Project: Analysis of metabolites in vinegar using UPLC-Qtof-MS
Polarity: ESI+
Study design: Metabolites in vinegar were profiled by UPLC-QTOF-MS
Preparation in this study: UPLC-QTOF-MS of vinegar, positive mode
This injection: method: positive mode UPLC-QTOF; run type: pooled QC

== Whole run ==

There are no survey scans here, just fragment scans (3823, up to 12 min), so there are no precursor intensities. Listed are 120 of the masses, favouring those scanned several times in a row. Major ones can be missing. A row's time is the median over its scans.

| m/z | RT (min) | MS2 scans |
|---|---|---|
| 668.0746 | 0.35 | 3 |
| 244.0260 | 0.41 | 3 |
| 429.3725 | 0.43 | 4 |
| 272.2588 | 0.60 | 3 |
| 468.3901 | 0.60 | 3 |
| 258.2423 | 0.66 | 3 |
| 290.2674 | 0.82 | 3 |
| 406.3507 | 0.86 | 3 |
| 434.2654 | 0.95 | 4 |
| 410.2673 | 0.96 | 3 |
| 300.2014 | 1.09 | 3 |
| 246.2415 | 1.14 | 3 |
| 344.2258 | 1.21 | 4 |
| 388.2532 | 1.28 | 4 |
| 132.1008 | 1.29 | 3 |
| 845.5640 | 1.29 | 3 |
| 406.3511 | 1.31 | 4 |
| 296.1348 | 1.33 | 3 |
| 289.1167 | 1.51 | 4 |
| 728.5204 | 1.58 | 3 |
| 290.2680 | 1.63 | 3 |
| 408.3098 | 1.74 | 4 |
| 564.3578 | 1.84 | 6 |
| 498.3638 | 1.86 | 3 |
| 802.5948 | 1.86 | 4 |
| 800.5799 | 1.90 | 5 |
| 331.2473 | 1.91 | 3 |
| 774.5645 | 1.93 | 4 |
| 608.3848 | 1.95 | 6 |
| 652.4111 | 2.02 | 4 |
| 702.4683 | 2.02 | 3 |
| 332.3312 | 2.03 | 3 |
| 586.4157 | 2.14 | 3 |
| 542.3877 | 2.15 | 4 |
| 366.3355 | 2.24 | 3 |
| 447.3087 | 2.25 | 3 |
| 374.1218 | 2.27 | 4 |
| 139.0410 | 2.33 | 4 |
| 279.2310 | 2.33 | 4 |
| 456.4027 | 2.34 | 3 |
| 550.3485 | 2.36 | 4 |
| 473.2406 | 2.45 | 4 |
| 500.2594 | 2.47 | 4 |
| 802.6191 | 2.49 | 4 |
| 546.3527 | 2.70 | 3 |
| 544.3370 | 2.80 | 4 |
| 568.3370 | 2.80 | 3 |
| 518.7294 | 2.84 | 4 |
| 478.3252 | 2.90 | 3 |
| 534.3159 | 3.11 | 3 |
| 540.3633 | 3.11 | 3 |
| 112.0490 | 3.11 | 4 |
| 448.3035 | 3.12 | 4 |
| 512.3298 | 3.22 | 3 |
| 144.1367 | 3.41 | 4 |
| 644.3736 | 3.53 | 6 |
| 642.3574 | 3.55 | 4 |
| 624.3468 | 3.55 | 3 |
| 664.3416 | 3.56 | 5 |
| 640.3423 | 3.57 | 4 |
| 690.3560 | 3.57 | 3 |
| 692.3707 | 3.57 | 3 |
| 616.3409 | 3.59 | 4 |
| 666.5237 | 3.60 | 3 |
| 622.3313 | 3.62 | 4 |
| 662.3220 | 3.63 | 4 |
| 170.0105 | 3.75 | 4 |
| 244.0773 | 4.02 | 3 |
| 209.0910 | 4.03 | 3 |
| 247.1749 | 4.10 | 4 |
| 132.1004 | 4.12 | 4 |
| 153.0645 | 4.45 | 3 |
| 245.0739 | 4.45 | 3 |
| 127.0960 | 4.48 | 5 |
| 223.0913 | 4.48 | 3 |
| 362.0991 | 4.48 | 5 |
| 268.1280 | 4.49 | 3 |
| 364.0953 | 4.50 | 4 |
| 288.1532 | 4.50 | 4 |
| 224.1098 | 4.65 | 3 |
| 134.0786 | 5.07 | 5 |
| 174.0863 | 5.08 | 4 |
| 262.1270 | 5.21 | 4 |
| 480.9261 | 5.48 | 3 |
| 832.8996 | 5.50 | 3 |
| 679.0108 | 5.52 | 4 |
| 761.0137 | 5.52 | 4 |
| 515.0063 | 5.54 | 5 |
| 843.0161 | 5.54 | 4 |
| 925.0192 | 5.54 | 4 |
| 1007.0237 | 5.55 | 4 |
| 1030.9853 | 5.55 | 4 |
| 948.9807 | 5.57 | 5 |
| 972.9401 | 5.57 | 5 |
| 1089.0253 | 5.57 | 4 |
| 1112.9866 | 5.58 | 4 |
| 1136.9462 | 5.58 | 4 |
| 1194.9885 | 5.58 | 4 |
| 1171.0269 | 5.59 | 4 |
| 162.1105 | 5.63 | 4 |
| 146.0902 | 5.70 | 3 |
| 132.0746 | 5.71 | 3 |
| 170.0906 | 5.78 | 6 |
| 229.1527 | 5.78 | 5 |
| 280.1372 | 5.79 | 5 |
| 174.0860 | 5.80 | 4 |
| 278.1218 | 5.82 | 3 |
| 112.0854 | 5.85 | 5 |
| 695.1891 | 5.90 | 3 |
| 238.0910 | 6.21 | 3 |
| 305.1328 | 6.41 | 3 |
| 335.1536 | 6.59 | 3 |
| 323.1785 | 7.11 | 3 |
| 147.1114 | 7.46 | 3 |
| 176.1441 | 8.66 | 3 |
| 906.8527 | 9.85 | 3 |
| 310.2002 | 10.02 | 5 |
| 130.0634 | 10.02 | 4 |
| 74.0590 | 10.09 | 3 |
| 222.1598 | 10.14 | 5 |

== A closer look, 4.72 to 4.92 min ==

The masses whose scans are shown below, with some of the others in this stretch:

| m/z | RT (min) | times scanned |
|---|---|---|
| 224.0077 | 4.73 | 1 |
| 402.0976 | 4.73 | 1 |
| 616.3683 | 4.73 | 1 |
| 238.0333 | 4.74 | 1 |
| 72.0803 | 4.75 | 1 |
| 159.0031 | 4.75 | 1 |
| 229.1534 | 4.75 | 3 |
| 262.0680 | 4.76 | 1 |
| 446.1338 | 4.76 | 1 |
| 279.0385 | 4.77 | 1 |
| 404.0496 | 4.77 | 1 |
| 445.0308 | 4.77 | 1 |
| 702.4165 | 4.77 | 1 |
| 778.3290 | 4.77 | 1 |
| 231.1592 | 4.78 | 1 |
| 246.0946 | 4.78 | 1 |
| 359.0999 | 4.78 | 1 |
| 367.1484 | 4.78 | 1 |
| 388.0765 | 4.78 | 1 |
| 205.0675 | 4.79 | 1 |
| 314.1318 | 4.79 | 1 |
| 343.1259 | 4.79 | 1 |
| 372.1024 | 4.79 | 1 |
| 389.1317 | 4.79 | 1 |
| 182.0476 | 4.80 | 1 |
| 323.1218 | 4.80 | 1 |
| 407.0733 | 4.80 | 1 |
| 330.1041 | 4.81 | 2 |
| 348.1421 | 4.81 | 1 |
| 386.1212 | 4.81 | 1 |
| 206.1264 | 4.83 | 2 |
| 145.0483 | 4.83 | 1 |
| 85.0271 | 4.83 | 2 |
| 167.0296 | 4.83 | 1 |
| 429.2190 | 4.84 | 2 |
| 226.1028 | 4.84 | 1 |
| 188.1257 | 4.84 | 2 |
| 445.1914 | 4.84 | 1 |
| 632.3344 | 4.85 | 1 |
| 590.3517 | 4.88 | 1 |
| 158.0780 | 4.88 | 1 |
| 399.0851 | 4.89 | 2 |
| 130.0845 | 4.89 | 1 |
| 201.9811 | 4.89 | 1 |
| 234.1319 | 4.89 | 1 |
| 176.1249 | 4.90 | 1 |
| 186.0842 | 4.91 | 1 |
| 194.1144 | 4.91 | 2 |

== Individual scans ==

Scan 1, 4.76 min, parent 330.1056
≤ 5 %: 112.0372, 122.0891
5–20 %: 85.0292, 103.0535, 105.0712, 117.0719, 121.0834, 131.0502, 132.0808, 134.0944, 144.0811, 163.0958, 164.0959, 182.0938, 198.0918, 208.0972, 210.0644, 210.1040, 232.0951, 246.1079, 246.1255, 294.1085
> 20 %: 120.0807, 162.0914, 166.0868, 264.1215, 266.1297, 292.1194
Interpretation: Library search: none. Ranked ion formulas (unconfirmed): C14H21NO6P+, score 0.17. Fragments with one fitting formula: 85.0292 C4H5O2+.

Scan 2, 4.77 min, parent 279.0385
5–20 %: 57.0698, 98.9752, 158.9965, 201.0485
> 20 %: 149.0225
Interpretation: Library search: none. Ranked ion formulas (unconfirmed): C12H11N2O4S+, score 0.12. Fragments with one fitting formula: 57.0698 C4H9+.

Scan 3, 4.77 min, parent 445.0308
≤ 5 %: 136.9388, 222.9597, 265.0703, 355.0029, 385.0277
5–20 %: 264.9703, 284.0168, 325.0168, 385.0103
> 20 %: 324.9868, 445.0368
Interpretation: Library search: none. Formula: undetermined. Losses from the precursor: C2H4O2 to 385.0103, C6H12O6 to 264.9703.

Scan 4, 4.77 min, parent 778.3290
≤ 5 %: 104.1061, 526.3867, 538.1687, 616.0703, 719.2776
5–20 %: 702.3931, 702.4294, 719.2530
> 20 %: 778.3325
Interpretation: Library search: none. Formula: undetermined. Losses from the precursor: C3H9N to 719.2530. Fragments with one fitting formula: 104.1061 C5H14NO+.

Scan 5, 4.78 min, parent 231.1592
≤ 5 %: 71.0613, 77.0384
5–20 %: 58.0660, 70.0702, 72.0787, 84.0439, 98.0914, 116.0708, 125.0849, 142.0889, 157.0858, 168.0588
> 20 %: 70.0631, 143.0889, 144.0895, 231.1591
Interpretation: Tentatively Tmap, CC(C(=O)N1CCCC1C(=O)[O-])[N+](C)(C)C (C11H21N2O3, [M]+). Likely class: Carboxylic acids and derivatives. The selected precursor is its M+2 isotope peak.

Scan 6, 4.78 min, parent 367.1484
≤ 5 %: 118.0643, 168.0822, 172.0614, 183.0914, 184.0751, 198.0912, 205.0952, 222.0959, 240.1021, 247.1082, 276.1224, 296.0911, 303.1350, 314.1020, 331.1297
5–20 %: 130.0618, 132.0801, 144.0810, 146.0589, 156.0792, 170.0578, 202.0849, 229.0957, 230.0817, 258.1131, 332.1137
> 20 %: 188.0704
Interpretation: Tentatively Tryptophan 2-C-mannoside, NC(Cc1c(C2OC(CO)C(O)C(O)C2O)[nH]c2ccccc12)C(=O)O (C17H22N2O7, [M+H]+).
Candidates for C17H22N2O7 [M+H]+, with the chance of each:
- Tryptophan 2-C-mannoside, NC(Cc1c(C2OC(CO)C(O)C(O)C2O)[nH]c2ccccc12)C(=O)O (51%)
- 1-beta-D-Glucopyranosyl-L-tryptophan, NC(Cc1cn(C2OC(CO)C(O)C(O)C2O)c2ccccc12)C(=O)O (17%)
- something else (32%)
Peak assignments:
- 332.1137 = C17H18NO6+
- 258.1131 = C15H16NO3+
- 230.0817 = C13H12NO3+
- 229.0957 = C13H13N2O2+
- 205.0952 = C11H13N2O2+
- 202.0849 = C12H12NO2+
- 188.0704 = C11H10NO2+
- 170.0578 = C11H8NO+
- 156.0792 = C11H10N+
- 146.0589 = C9H8NO+
- 144.0810 = C10H10N+
- 132.0801 = C9H10N+

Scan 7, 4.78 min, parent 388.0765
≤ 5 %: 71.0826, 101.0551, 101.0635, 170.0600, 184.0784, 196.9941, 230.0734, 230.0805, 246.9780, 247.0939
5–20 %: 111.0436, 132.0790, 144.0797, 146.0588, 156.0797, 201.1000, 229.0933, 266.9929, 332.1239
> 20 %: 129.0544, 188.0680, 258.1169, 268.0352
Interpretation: The ion is C17H19KNO7+. Another ion of the same compound would help confirm this.
Peak assignments:
- 268.0352 = C13H11KNO3+
- 230.0805 = C13H12NO3+
- 184.0784 = C5H14NO6+
- 156.0797 = C11H10N+
- 146.0588 = C9H8NO+
- 144.0797 = C10H10N+
- 132.0790 = C9H10N+
- 129.0544 = C6H9O3+
- 111.0436 = C6H7O2+

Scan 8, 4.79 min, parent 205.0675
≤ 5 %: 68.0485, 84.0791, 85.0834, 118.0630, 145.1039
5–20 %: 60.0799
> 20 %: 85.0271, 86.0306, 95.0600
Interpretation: Likely Mannitol, OCC(O)C(O)C(O)C(O)CO or a close isomer (C6H14O6, [M+Na]+). Much of the strong signal is not assigned to this ion.

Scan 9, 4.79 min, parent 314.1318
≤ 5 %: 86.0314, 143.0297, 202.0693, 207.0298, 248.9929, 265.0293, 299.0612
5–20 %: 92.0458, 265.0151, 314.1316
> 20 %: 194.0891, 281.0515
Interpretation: Likely siloxane background ion.

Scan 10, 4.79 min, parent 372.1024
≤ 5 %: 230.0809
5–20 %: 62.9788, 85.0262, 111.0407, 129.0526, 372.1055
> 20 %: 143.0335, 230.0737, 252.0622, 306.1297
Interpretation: The ion is C17H19NNaO7+. Another ion of the same compound would help confirm this.
Peak assignments:
- 372.1055 = C17H19NNaO7+ precursor
- 230.0809 = C13H12NO3+
- 143.0335 = C6H7O4+
- 111.0407 = C4H8NaO2+

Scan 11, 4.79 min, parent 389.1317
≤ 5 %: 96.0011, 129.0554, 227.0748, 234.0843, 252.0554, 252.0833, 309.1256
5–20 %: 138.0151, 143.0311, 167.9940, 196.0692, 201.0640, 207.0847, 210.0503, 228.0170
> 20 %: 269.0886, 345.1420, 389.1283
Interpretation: Elutes with scan 6, and together they fit one molecule, C17H22N2O7, as [M+H]+ there and [M+Na]+ here. So this ion is probably C17H22N2NaO7+.
Candidates for C17H22N2O7 [M+Na]+, with the chance of each:
- O=C(O)C1Cc2c([nH]c3ccccc23)C(C(O)C(O)C(O)C(O)CO)N1 (22%)
- O=CC(NC(Cc1c[nH]c2ccccc12)C(=O)O)C(O)C(O)C(O)CO (in silico) (14%)
- Tryptophan 2-C-mannoside, NC(Cc1c(C2OC(CO)C(O)C(O)C2O)[nH]c2ccccc12)C(=O)O (7%)
- something else (57%)
Peak assignments:
- 389.1283 = C17H22N2NaO7+ precursor
- 345.1420 = C16H22N2NaO5+
- 210.0503 = C11H9NNaO2+
- 207.0847 = C8H15O6+
- 138.0151 = C4H5NNaO3+

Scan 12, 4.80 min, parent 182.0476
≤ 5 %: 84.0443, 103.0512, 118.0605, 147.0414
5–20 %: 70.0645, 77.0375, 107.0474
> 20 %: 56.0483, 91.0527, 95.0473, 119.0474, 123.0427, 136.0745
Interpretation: Best ion formula, uncertain: C5H12NO4S+. Much of the strong signal is not assigned to this ion.

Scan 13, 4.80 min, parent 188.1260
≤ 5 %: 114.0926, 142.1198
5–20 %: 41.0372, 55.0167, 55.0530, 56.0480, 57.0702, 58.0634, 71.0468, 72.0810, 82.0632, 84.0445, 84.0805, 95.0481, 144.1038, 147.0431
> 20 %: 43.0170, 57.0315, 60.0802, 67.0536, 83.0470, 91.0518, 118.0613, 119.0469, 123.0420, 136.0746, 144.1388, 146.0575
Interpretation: Best ion formula, uncertain: C9H18NO3+.
Peak assignments:
- 144.1388 = C8H18NO+
- 136.0746 = C8H10NO+
- 95.0481 = C6H7O+
- 91.0518 = C7H7+
- 84.0805 = C5H10N+
- 84.0445 = C4H6NO+
- 83.0470 = C5H7O+
- 82.0632 = C5H8N+
- 72.0810 = C4H10N+
- 71.0468 = C4H7O+
- 67.0536 = C5H7+
- 60.0802 = C3H10N+
- 58.0634 = C3H8N+
- 57.0702 = C4H9+
- 57.0315 = C3H5O+
- 56.0480 = C3H6N+
- 55.0530 = C4H7+
- 55.0167 = C3H3O+
- 43.0170 = C2H3O+
- 41.0372 = C3H5+

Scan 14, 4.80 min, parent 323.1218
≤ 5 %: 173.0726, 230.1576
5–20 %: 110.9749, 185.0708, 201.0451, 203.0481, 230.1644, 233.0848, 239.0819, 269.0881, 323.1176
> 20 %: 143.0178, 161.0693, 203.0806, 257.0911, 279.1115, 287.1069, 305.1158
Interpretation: Best ion formula, uncertain: C15H19N2O6+.
Peak assignments:
- 257.0911 = C14H13N2O3+
- 239.0819 = C14H11N2O2+
- 203.0806 = C11H11N2O2+
- 185.0708 = C11H9N2O+
- 161.0693 = C9H9N2O+

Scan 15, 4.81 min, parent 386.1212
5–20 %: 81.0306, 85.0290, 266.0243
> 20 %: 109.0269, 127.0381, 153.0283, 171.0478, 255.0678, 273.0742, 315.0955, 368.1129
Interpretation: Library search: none. Ranked ion formulas (unconfirmed): C12H24N3O9S+, score 0.31. Losses from the precursor: H2O to 368.1129. Fragments with one fitting formula: 85.0290 C4H5O2+.

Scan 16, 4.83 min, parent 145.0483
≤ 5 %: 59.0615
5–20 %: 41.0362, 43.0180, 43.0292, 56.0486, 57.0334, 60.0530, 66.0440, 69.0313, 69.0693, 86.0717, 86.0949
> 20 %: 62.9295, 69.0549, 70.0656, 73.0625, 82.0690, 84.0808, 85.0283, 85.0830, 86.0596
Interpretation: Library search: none. Formula: undetermined. Losses from the precursor: C2H4O2 to 85.0283. Fragments with one fitting formula: 69.0693 C5H9+, 57.0334 C3H5O+, 43.0180 C2H3O+.

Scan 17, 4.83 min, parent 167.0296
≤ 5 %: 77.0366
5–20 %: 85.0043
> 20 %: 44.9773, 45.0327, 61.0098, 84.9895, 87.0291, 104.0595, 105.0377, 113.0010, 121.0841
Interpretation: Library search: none. Formula: undetermined. Fragments with one fitting formula: 45.0327 C2H5O+.

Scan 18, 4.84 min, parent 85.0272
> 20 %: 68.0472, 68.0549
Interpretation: Best ion formula, uncertain: C4H5O2+. Possibly formed in the source.

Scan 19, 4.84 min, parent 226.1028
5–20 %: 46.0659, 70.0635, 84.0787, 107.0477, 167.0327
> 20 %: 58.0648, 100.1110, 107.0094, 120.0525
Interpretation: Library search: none. Formula: undetermined. Fragments with one fitting formula: 100.1110 C6H14N+, 84.0787 C5H10N+, 70.0635 C4H8N+, 58.0648 C3H8N+, 46.0659 C2H8N+.

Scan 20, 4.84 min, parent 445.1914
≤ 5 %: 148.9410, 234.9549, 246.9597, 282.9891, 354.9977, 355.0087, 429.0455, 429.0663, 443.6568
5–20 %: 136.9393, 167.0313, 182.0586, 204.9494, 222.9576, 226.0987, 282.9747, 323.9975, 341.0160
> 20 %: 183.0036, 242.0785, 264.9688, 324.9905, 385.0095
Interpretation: Likely metal adduct ion.

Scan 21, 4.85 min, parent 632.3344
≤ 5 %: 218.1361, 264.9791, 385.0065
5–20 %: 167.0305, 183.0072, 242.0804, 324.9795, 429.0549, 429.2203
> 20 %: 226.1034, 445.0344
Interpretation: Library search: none. Ranked ion formulas (unconfirmed): C29H50N3O12+, score 0.09.

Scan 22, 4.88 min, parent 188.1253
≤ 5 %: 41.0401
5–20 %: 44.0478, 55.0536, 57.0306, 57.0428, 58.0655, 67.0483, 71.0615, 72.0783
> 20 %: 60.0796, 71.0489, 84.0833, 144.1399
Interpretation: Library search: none. Formula: undetermined. Fragments with one fitting formula: 60.0796 C3H10N+, 55.0536 C4H7+, 44.0478 C2H6N+.

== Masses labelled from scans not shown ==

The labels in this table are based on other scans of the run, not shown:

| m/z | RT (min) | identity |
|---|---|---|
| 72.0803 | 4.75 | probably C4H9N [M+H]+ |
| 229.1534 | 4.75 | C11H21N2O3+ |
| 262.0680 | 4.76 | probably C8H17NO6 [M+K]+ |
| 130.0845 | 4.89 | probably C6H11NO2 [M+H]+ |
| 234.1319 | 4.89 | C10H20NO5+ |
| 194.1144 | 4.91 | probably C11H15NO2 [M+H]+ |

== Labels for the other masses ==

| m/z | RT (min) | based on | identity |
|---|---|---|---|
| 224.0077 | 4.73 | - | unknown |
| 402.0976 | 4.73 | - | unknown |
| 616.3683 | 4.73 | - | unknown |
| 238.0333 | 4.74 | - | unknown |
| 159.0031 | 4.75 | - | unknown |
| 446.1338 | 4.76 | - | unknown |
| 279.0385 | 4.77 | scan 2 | unknown |
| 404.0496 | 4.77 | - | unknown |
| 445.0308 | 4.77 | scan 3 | unknown |
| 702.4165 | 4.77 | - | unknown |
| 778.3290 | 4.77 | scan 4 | unknown |
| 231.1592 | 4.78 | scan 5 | perhaps an isotope peak of C11H21N2O3+ |
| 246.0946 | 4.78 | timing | probably [M+Na]+ of the molecule that gives 262.0680 (C8H17NO6) |
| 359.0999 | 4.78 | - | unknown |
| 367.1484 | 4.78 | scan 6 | tentatively Tryptophan 2-C-mannoside, C17H22N2O7 [M+H]+ |
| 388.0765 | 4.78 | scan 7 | probably C17H19KNO7+ |
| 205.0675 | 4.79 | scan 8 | likely Mannitol or an isomer, C6H14O6 [M+Na]+ (the spectrum may be mixed) |
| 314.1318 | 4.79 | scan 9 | probably a siloxane background ion |
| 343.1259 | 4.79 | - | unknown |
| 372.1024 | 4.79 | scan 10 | probably C17H19NNaO7+ |
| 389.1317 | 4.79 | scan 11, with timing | probably [M+Na]+ of the molecule that gives 367.1484 (tentatively Tryptophan 2-C-mannoside) |
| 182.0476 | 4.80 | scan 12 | tentatively C5H12NO4S+ (the spectrum may be mixed) |
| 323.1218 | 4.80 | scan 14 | tentatively C15H19N2O6+ |
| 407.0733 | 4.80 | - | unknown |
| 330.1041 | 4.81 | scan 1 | unknown |
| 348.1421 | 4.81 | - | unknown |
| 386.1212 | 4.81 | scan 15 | unknown |
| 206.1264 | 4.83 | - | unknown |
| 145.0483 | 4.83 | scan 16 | unknown |
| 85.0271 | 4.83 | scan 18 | tentatively C4H5O2+ |
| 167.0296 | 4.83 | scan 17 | unknown |
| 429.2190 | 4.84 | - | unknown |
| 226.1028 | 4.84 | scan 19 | unknown |
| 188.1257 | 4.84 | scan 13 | tentatively C9H18NO3+ |
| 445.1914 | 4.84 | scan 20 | probably a metal adduct ion |
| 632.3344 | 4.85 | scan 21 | unknown |
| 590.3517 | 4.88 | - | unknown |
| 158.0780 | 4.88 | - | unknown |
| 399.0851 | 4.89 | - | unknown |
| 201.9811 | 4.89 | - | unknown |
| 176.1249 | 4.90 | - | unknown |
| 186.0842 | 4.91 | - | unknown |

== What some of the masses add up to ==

- At 4.76 min, 2 masses probably come from one molecule, C8H17NO6: 262.0680 [M+K]+ and 246.0946 [M+Na]+.
- At 4.78 min, 2 masses probably come from one molecule, tentatively Tryptophan 2-C-mannoside (C17H22N2O7): 367.1484 [M+H]+ and 389.1317 [M+Na]+.